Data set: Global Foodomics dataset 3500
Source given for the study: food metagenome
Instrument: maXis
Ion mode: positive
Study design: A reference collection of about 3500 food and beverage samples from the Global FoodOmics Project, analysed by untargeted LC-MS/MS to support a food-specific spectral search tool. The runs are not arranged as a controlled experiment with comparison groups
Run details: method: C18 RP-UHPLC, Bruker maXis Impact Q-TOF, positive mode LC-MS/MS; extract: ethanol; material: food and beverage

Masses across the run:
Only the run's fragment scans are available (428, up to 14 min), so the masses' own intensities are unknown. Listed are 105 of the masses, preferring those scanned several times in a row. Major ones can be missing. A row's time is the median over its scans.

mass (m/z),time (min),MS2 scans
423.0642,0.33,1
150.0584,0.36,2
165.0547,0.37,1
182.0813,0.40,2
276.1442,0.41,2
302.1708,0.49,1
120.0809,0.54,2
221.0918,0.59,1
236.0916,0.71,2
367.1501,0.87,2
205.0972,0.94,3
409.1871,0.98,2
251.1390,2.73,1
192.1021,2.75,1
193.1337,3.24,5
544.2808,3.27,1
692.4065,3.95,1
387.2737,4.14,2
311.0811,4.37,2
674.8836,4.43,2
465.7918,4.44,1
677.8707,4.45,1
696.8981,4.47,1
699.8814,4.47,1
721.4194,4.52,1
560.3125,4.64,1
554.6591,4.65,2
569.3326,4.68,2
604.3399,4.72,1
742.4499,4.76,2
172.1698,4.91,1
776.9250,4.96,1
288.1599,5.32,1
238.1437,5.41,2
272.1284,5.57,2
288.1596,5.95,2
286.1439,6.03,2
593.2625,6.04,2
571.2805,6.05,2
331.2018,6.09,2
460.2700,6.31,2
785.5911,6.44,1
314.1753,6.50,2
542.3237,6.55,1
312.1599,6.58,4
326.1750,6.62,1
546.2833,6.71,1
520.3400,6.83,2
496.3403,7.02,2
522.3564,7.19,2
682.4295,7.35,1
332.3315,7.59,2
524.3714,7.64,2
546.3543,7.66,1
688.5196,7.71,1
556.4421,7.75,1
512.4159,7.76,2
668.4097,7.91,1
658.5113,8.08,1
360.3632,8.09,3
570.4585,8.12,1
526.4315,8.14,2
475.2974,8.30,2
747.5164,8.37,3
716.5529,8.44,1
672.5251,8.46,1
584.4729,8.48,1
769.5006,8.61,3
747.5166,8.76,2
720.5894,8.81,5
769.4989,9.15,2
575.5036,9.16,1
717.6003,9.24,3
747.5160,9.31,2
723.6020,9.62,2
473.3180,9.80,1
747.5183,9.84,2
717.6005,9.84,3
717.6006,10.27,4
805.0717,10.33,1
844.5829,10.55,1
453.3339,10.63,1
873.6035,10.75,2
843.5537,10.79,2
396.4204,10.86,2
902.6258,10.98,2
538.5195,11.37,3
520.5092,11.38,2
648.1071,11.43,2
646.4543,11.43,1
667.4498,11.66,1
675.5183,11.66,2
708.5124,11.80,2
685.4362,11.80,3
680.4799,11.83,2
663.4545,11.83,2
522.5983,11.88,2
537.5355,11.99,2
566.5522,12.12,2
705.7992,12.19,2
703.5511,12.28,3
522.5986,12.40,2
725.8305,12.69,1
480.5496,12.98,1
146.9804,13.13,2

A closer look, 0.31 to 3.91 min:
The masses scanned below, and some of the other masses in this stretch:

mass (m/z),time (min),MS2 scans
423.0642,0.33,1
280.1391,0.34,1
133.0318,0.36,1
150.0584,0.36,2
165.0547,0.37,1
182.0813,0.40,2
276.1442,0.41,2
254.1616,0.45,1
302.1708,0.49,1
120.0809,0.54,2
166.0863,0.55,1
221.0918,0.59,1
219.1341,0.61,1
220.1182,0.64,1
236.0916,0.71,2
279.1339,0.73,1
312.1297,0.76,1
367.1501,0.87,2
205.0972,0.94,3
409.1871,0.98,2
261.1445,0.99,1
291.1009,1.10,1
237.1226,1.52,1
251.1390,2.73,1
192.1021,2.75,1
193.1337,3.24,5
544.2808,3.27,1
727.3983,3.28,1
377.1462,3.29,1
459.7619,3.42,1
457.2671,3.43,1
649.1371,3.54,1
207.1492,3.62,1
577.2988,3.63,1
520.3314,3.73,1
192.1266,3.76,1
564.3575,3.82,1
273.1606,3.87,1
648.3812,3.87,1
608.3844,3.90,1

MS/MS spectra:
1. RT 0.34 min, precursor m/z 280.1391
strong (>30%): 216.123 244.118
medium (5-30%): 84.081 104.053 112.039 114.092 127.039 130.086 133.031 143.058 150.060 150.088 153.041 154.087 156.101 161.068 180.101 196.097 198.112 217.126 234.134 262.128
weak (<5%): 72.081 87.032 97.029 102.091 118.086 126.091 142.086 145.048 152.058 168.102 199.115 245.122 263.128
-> C11H22NO7+; most likely C11H21NO7 as [M+H]+. No structure assigned. Class: Carboxylic acids and derivatives.
Ranked candidates for C11H21NO7 [M+H]+: 0.22 CC(C)C(NCC(=O)C(O)C(O)C(O)CO)C(=O)O; 0.20 N-(1-Deoxy-1-fructosyl)valine, CC(C)C(NCC1(O)OC(CO)C(O)C1O)C(=O)O; 0.19 N-(1-deoxy-fructopyranos-1-yl)-valine betaine, CC(C)C(NCC1(O)OCC(O)C(O)C1O)C(=O)O; 0.08 CC(C)C(NC(C=O)C(O)C(O)C(O)CO)C(=O)O; 0.31 not listed
Fragment ions: 72.081: C4H10N+; 84.081: C5H10N+; 102.091: C5H12NO+; 112.039: C5H6NO2+; 114.092: C6H12NO+; 127.039: C6H7O3+; 130.086: C6H12NO2+; 154.087: C8H12NO2+; 156.101: C8H14NO2+; 180.101: C10H14NO2+; 196.097: C10H14NO3+; 198.112: C10H16NO3+; 216.123: C10H18NO4+ (CH2O2 + H2O lost); 234.134: C10H20NO5+ (CH2O2 lost); 244.118: C11H18NO5+ (2 H2O lost)

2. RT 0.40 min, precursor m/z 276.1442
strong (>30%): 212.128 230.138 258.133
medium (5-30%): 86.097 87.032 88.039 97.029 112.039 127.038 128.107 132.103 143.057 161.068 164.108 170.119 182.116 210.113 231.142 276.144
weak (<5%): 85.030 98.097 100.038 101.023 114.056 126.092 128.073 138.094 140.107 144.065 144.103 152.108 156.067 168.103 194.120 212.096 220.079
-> The ion is C12H22NO6+. Class: Carboxylic acids and derivatives.
Fragment ions: 86.097: C5H12N+; 88.039: C3H6NO2+; 97.029: C5H5O2+; 98.097: C6H12N+; 112.039: C5H6NO2+; 114.056: C5H8NO2+; 127.038: C6H7O3+; 128.107: C7H14NO+; 132.103: C6H14NO2+; 164.108: C10H14NO+; 168.103: C9H14NO2+; 170.119: C9H16NO2+; 210.113: C11H16NO3+; 212.128: C11H18NO3+ (CH2O2 + H2O lost); 230.138: C11H20NO4+ (CH2O2 lost); 276.144: C12H22NO6+ precursor

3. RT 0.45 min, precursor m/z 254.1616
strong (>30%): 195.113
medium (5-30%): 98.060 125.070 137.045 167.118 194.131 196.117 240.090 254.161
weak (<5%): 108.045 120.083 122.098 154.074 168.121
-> Tentatively Verpacamide A, NC(N)=NCCCC1NC(=O)C2CCCN2C1=O or a related isomer (C11H19N5O2, [M+H]+). Class: Carboxylic acids and derivatives.
Fragment ions: 98.060: C5H8NO+; 108.045: C6H6NO+; 137.045: C5H5N4O+; 167.118: C9H15N2O+ (C2H5N3O lost); 195.113: C10H15N2O2+ (CH5N3 lost); 254.161: C11H20N5O2+ precursor

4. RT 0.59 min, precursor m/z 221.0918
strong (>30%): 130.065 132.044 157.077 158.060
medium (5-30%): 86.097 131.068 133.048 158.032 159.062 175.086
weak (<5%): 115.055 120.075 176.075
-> C11H13N2O3+; most likely C11H12N2O3 as [M+H]+. No structure assigned. Class: Indoles and derivatives.
Ranked candidates for C11H12N2O3 [M+H]+: 0.39 Oxindolylalanine, NC(CC1C(=O)Nc2ccccc21)C(=O)O; 0.05 2-amino-3-(3-hydroxyindol-3-yl)propanoic acid, NC(CC1(O)C=Nc2ccccc21)C(=O)O; 0.04 2-(3-amino-2-oxo-3,4-dihydro-1H-quinolin-4-yl)acetic acid, NC1C(=O)Nc2ccccc2C1CC(=O)O; 0.03 NC1CC2(O)C(O)c3ccccc3N2C1=O (in silico); 0.49 not listed
Fragment ions: 115.055: C9H7+; 130.065: C9H8N+ (C2H5NO3 lost); 132.044: C8H6NO+ (C3H7NO2 lost); 157.077: C10H9N2+ (CH2O2 + H2O lost); 158.060: C10H8NO+ (CH5NO2 lost); 175.086: C10H11N2O+ (CH2O2 lost)

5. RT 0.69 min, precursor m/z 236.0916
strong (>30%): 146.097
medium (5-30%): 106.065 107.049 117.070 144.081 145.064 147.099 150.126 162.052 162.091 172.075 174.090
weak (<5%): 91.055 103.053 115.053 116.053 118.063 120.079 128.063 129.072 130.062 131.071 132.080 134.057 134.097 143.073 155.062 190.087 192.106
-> The ion is C12H14NO4+. May be an in-source fragment.
Fragment ions: 106.065: C7H8N+; 107.049: C7H7O+; 117.070: C9H9+; 132.080: C9H10N+; 144.081: C10H10N+ (C2H4O4 lost); 145.064: C10H9O+ (C2H5NO3 lost); 146.097: C10H12N+ (C2H2O4 lost); 162.091: C10H12NO+ (C2H2O3 lost)

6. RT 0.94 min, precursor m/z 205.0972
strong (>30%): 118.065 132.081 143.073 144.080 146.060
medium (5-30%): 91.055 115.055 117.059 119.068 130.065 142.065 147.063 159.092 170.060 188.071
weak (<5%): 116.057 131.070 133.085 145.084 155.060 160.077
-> Neutral formula C11H12N2O2 ([M+H]+); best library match Tryptophan, SMILES NC(Cc1c[nH]c2ccccc12)C(=O)O. (Organoheterocyclic compounds > Indoles and derivatives).
Fragment ions: 91.055: C7H7+; 115.055: C9H7+ (C2H6N2O2 lost); 118.065: C8H8N+ (piece *c1c[nH]c2ccccc12); 130.065: C9H8N+ indolylmethyl (quinolinium); 132.081: C9H10N+ (piece *Cc1c[nH]c2ccccc12); 142.065: C10H8N+ (CH5NO2 lost); 143.073: C10H9N+•; 144.080: C10H10N+ (CH3NO2 lost); 146.060: C9H8NO+ (C2H5NO lost); 159.092: C10H11N2+ tryptophan immonium; 170.060: C11H8NO+ (H2O + NH3 lost); 188.071: C11H10NO2+ (NH3 lost)

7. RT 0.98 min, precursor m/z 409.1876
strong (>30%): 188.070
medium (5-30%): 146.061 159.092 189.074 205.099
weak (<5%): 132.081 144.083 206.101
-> Elutes with scan 6, and together they fit one molecule, C11H12N2O2, as [M+H]+ there and [2M+H]+ here. So this ion is probably C22H25N4O4+.
Fragment ions: 146.061: C9H8NO+; 159.092: C10H11N2+; 188.070: C11H10NO2+

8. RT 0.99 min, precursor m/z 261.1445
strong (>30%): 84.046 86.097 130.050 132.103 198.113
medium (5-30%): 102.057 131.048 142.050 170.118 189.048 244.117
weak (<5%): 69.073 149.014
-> The ion is C11H21N2O5+.
Fragment ions: 86.097: C5H12N+; 130.050: C5H8NO3+; 132.103: C6H14NO2+; 142.050: C6H8NO3+; 170.118: C9H16NO2+ (C2H5NO3 lost); 198.113: C10H16NO3+ (CH5NO2 lost)

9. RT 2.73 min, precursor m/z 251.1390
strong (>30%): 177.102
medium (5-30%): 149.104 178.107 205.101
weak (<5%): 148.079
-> C13H19N2O3+; most likely C13H18N2O3 as [M+H]+. No structure assigned.
Fragment ions: 177.102: C10H13N2O+ (C3H6O2 lost)

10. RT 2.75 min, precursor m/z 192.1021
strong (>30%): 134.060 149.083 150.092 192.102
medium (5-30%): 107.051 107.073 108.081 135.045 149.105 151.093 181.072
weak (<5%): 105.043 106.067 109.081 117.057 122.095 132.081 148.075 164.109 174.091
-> The ion is C11H14NO2+. Class: Pyridines and derivatives.
Fragment ions: 107.073: C7H9N+•; 108.081: C7H10N+ (C4H4O2 lost); 132.081: C9H10N+ (C2H4O2 lost); 134.060: C8H8NO+ (C3H6O lost); 135.045: C8H7O2+ (C3H7N lost); 148.075: C9H10NO+ (C2H4O lost); 149.083: C9H11NO+•; 150.092: C9H12NO+ (C2H2O lost); 174.091: C11H12NO+ (H2O lost); 192.102: C11H14NO2+ precursor

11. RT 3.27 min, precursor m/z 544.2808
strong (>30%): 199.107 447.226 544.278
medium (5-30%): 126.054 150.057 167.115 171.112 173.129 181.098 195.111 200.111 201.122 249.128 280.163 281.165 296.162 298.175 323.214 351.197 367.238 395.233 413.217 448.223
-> C24H42N5O7S+; most likely C24H41N5O7S as [M+H]+. No structure assigned.
Ranked candidates for C24H41N5O7S [M+H]+: 0.17 CSCCC(NC(=O)C(NC(=O)C(NC(=O)C1CCCN1C(=O)C1CCCN1)C(C)O)C(C)C)C(=O)O (in silico); 0.83 not listed
Fragment ions: 126.054: C6H8NO2+; 171.112: C8H15N2O2+; 173.129: C8H17N2O2+; 181.098: C9H13N2O2+; 195.111: C8H13N5O+•; 199.107: C9H15N2O3+; 296.162: C14H22N3O4+; 298.175: C20H26S+•; 395.233: C16H35N4O5S+; 413.217: C19H31N3O7+•; 447.226: C22H31N4O6+; 448.223: C18H34N5O6S+ (C6H8O lost); 544.278: C24H42N5O7S+ precursor

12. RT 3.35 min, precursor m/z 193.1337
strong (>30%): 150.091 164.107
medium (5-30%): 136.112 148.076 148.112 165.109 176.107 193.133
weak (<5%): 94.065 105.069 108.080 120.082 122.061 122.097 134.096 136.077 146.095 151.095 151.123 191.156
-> C11H17N2O+; most likely C11H16N2O as [M+H]+. No structure assigned.
Fragment ions: 120.082: C8H10N+ (C3H7NO lost); 136.077: C8H10NO+ (C3H7N lost); 136.112: C9H14N+ (C2H3NO lost); 148.076: C9H10NO+ (C2H7N lost); 148.112: C10H14N+ (CH3NO lost); 150.091: C9H12NO+ (C2H5N lost); 151.123: C9H15N2+ (C2H2O lost); 164.107: C10H14NO+ (CH3N lost); 176.107: C11H14NO+ (NH3 lost); 193.133: C11H17N2O+ precursor

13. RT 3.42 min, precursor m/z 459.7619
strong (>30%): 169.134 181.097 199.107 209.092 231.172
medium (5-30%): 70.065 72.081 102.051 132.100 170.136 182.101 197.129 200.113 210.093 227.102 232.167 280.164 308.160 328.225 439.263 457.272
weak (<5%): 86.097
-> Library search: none. No formula scored well. Low-mass fragments fit 169.134 C9H17N2O+, 72.081 C4H10N+, 70.065 C4H8N+. Commonly read as 70.065 (proline immonium), though other structures fit.

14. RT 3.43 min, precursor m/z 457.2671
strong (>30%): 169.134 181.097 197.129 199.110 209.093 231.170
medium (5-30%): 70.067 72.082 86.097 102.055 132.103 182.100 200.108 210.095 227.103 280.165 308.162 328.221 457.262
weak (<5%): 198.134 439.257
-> C21H37N4O7+; most likely C21H36N4O7 as [M+H]+. No structure assigned. Class: Polypeptides.
Ranked candidates for C21H36N4O7 [M+H]+: 0.07 CC(C)CC(NC(=O)C(NC(=O)C1CCCN1C(=O)C(N)CCC(=O)O)C(C)C)C(=O)O (in silico); 0.04 CCC(C)C(NC(=O)C(NC(=O)C1CCCN1C(=O)C(N)CCC(=O)O)C(C)C)C(=O)O (in silico); 0.89 not listed
Fragment ions: 72.082: C4H10N+; 86.097: C5H12N+; 102.055: C4H8NO2+; 169.134: C9H17N2O+; 181.097: C9H13N2O2+; 197.129: C10H17N2O2+; 199.110: C12H13N3+•; 200.108: C13H14NO+; 209.093: C10H13N2O3+; 227.103: C10H15N2O4+; 231.170: C11H23N2O3+; 280.165: C14H22N3O3+; 439.257: C21H35N4O6+ (H2O lost); 457.262: C21H37N4O7+ precursor

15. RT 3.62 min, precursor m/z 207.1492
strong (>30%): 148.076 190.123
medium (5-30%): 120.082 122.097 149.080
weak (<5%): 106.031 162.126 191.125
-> Ion formula probably C12H19N2O+. Another ion of the same compound would help confirm this.
Fragment ions: 120.082: C8H10N+ (C4H9NO lost); 122.097: C8H12N+ (C4H7NO lost); 148.076: C9H10NO+ (C3H9N lost); 190.123: C12H16NO+ (NH3 lost)

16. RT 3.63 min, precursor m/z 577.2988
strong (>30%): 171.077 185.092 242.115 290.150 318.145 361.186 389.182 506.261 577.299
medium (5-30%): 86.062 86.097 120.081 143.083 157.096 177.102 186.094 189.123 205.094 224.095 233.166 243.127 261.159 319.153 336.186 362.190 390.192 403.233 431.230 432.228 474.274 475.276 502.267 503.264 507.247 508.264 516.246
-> C27H41N6O8+; most likely C27H40N6O8 as [M+H]+. No structure assigned. Class: Polypeptides.
Fragment ions: 86.097: C5H12N+; 120.081: C8H10N+; 143.083: C6H11N2O2+; 171.077: C7H11N2O3+; 177.102: C10H13N2O+; 185.092: C8H13N2O3+; 205.094: C6H13N4O4+; 242.115: C10H16N3O4+; 261.159: C13H19N5O+•; 290.150: C15H20N3O3+; 318.145: C16H20N3O4+; 361.186: C17H29O8+; 389.182: C19H25N4O5+; 390.192: C21H28NO6+; 431.230: C22H31N4O5+; 502.267: C25H36N5O6+ (C2H5NO2 lost); 506.261: C24H36N5O7+ (C3H5NO lost); 507.247: C24H35N4O8+ (C3H6N2 lost); 516.246: C25H34N5O7+ (C2H7NO lost); 577.299: C27H41N6O8+ precursor

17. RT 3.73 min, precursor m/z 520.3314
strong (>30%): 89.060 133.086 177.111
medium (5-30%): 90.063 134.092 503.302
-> C22H46O12, seen as [M+NH4]+. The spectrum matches undecaethylene glycol, OCCOCCOCCOCCOCCOCCOCCOCCOCCOCCOCCO (MSI level 2). Class: Organic oxygen compounds > Organooxygen compounds.
Fragment ions: 89.060: C4H9O2+ (piece *CCOCCO); 133.086: C6H13O3+ (piece *CCOCCOCCO)

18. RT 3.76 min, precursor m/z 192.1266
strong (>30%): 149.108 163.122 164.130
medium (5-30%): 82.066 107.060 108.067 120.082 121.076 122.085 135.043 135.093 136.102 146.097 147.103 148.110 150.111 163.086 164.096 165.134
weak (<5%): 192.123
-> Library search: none. No formula scored well. Precursor loses C2H4 to 164.096. Low-mass fragments fit 149.108 C9H13N2+, 146.097 C10H12N+, 121.076 C7H9N2+.

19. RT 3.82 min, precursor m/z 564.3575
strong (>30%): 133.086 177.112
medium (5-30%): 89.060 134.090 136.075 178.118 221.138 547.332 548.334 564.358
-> Level 3: C24H50O13 | [M+NH4]+ | dodecaethylene glycol or isomer | OCCOCCOCCOCCOCCOCCOCCOCCOCCOCCOCCOCCO. Compound class: Organooxygen compounds.
Fragment ions: 89.060: C4H9O2+; 133.086: C6H13O3+; 177.112: C8H17O4+; 547.332: C24H51O13+ (NH3 lost); 564.358: C24H54NO13+ precursor

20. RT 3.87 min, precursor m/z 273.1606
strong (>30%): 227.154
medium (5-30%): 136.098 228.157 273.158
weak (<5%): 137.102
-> C16H21N2O2+; most likely C16H20N2O2 as [M+H]+. No structure assigned. This scan alone may not settle the call.
Ranked candidates for C16H20N2O2 [M+H]+: 0.18 CC(C)CC1NC(C(=O)O)Cc2c1[nH]c1ccccc21; 0.04 CCCCC1NC(C(=O)O)Cc2c1[nH]c1ccccc21; 0.03 CC(C)=CCc1[nH]c2ccccc2c1CC(N)C(=O)O; 0.75 not listed
Fragment ions: 227.154: C15H19N2+ (CH2O2 lost); 273.158: C16H21N2O2+ precursor

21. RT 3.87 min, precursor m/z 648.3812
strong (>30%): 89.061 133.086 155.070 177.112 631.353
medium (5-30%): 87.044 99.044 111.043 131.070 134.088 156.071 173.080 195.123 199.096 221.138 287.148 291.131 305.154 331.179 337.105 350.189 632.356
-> C28H58NO15+; most likely C28H54O15 as [M+NH4]+. No structure assigned.
Ranked candidates for C28H54O15 [M+NH4]+: 0.08 OCCOCCOCCOCCOCCOCCOC1COC2C(OCCOCCOCCOCCOCCO)COC12 (in silico); 0.05 O=C(O)CCCCC(=O)OCCOCCOCCOCCOCCOCCOCCOCCOCCOCCOCCO; 0.87 not listed
Fragment ions: 87.044: C4H7O2+; 99.044: C5H7O2+; 111.043: C6H7O2+; 131.070: C6H11O3+; 133.086: C6H13O3+; 155.070: C8H11O3+; 177.112: C8H17O4+; 195.123: C8H19O5+; 221.138: C10H21O5+; 305.154: C21H21O2+; 331.179: C19H25NO4+•; 350.189: C23H26O3+•; 631.353: C28H55O15+ (NH3 lost)

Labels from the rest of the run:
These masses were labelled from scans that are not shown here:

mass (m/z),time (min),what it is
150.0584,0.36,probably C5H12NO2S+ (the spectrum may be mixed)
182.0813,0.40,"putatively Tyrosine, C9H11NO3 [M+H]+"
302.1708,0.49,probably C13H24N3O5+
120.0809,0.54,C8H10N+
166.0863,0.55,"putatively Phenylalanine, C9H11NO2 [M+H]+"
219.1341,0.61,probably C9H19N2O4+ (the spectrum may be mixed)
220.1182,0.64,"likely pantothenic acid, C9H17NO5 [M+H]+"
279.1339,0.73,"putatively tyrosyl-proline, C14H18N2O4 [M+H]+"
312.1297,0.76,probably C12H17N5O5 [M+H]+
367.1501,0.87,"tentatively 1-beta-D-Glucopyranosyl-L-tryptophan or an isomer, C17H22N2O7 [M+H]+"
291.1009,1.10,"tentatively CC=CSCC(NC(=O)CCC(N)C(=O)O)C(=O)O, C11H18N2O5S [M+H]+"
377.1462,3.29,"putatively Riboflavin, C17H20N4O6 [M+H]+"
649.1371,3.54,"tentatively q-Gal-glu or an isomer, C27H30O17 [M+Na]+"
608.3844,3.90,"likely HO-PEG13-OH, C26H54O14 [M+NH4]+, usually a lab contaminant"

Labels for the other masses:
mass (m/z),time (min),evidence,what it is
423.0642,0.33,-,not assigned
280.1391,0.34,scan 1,probably C11H21NO7 [M+H]+
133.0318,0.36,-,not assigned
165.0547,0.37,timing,probably [M+H-NH3]+ of the molecule that gives 182.0813 (putatively Tyrosine)
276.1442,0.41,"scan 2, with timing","C12H22NO6+, though it may just be [M+Na]+ of the molecule that gives 254.1616 (tentatively Verpacamide A or an isomer)"
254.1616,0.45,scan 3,"tentatively Verpacamide A or an isomer, C11H19N5O2 [M+H]+"
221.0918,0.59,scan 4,probably C11H12N2O3 [M+H]+
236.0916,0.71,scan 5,C12H14NO4+
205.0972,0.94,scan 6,"putatively Tryptophan, C11H12N2O2 [M+H]+"
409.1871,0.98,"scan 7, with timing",probably [2M+H]+ of the molecule that gives 205.0972 (putatively Tryptophan)
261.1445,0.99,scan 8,C11H21N2O5+
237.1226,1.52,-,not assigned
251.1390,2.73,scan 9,probably C13H18N2O3 [M+H]+
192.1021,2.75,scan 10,C11H14NO2+
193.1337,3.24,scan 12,probably C11H16N2O [M+H]+
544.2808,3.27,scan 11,probably C24H41N5O7S [M+H]+
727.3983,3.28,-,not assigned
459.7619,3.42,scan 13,not assigned
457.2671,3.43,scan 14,probably C21H36N4O7 [M+H]+
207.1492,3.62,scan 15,tentatively C12H19N2O+
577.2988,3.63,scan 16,probably C27H40N6O8 [M+H]+
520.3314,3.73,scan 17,"putatively undecaethylene glycol, C22H46O12 [M+NH4]+, usually a lab contaminant"
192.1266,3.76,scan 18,not assigned
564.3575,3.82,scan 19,"tentatively dodecaethylene glycol or an isomer, C24H50O13 [M+NH4]+, usually a lab contaminant"
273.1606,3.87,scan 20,probably C16H20N2O2 [M+H]+
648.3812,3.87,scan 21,probably C28H54O15 [M+NH4]+

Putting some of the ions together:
- At 0.40 min, 2 masses probably come from one molecule, putatively Tyrosine (C9H11NO3): 182.0813 [M+H]+ and 165.0547 [M+H-NH3]+.
- At 0.94 min, 2 masses probably come from one molecule, putatively Tryptophan (C11H12N2O2): 205.0972 [M+H]+ and 409.1871 [2M+H]+.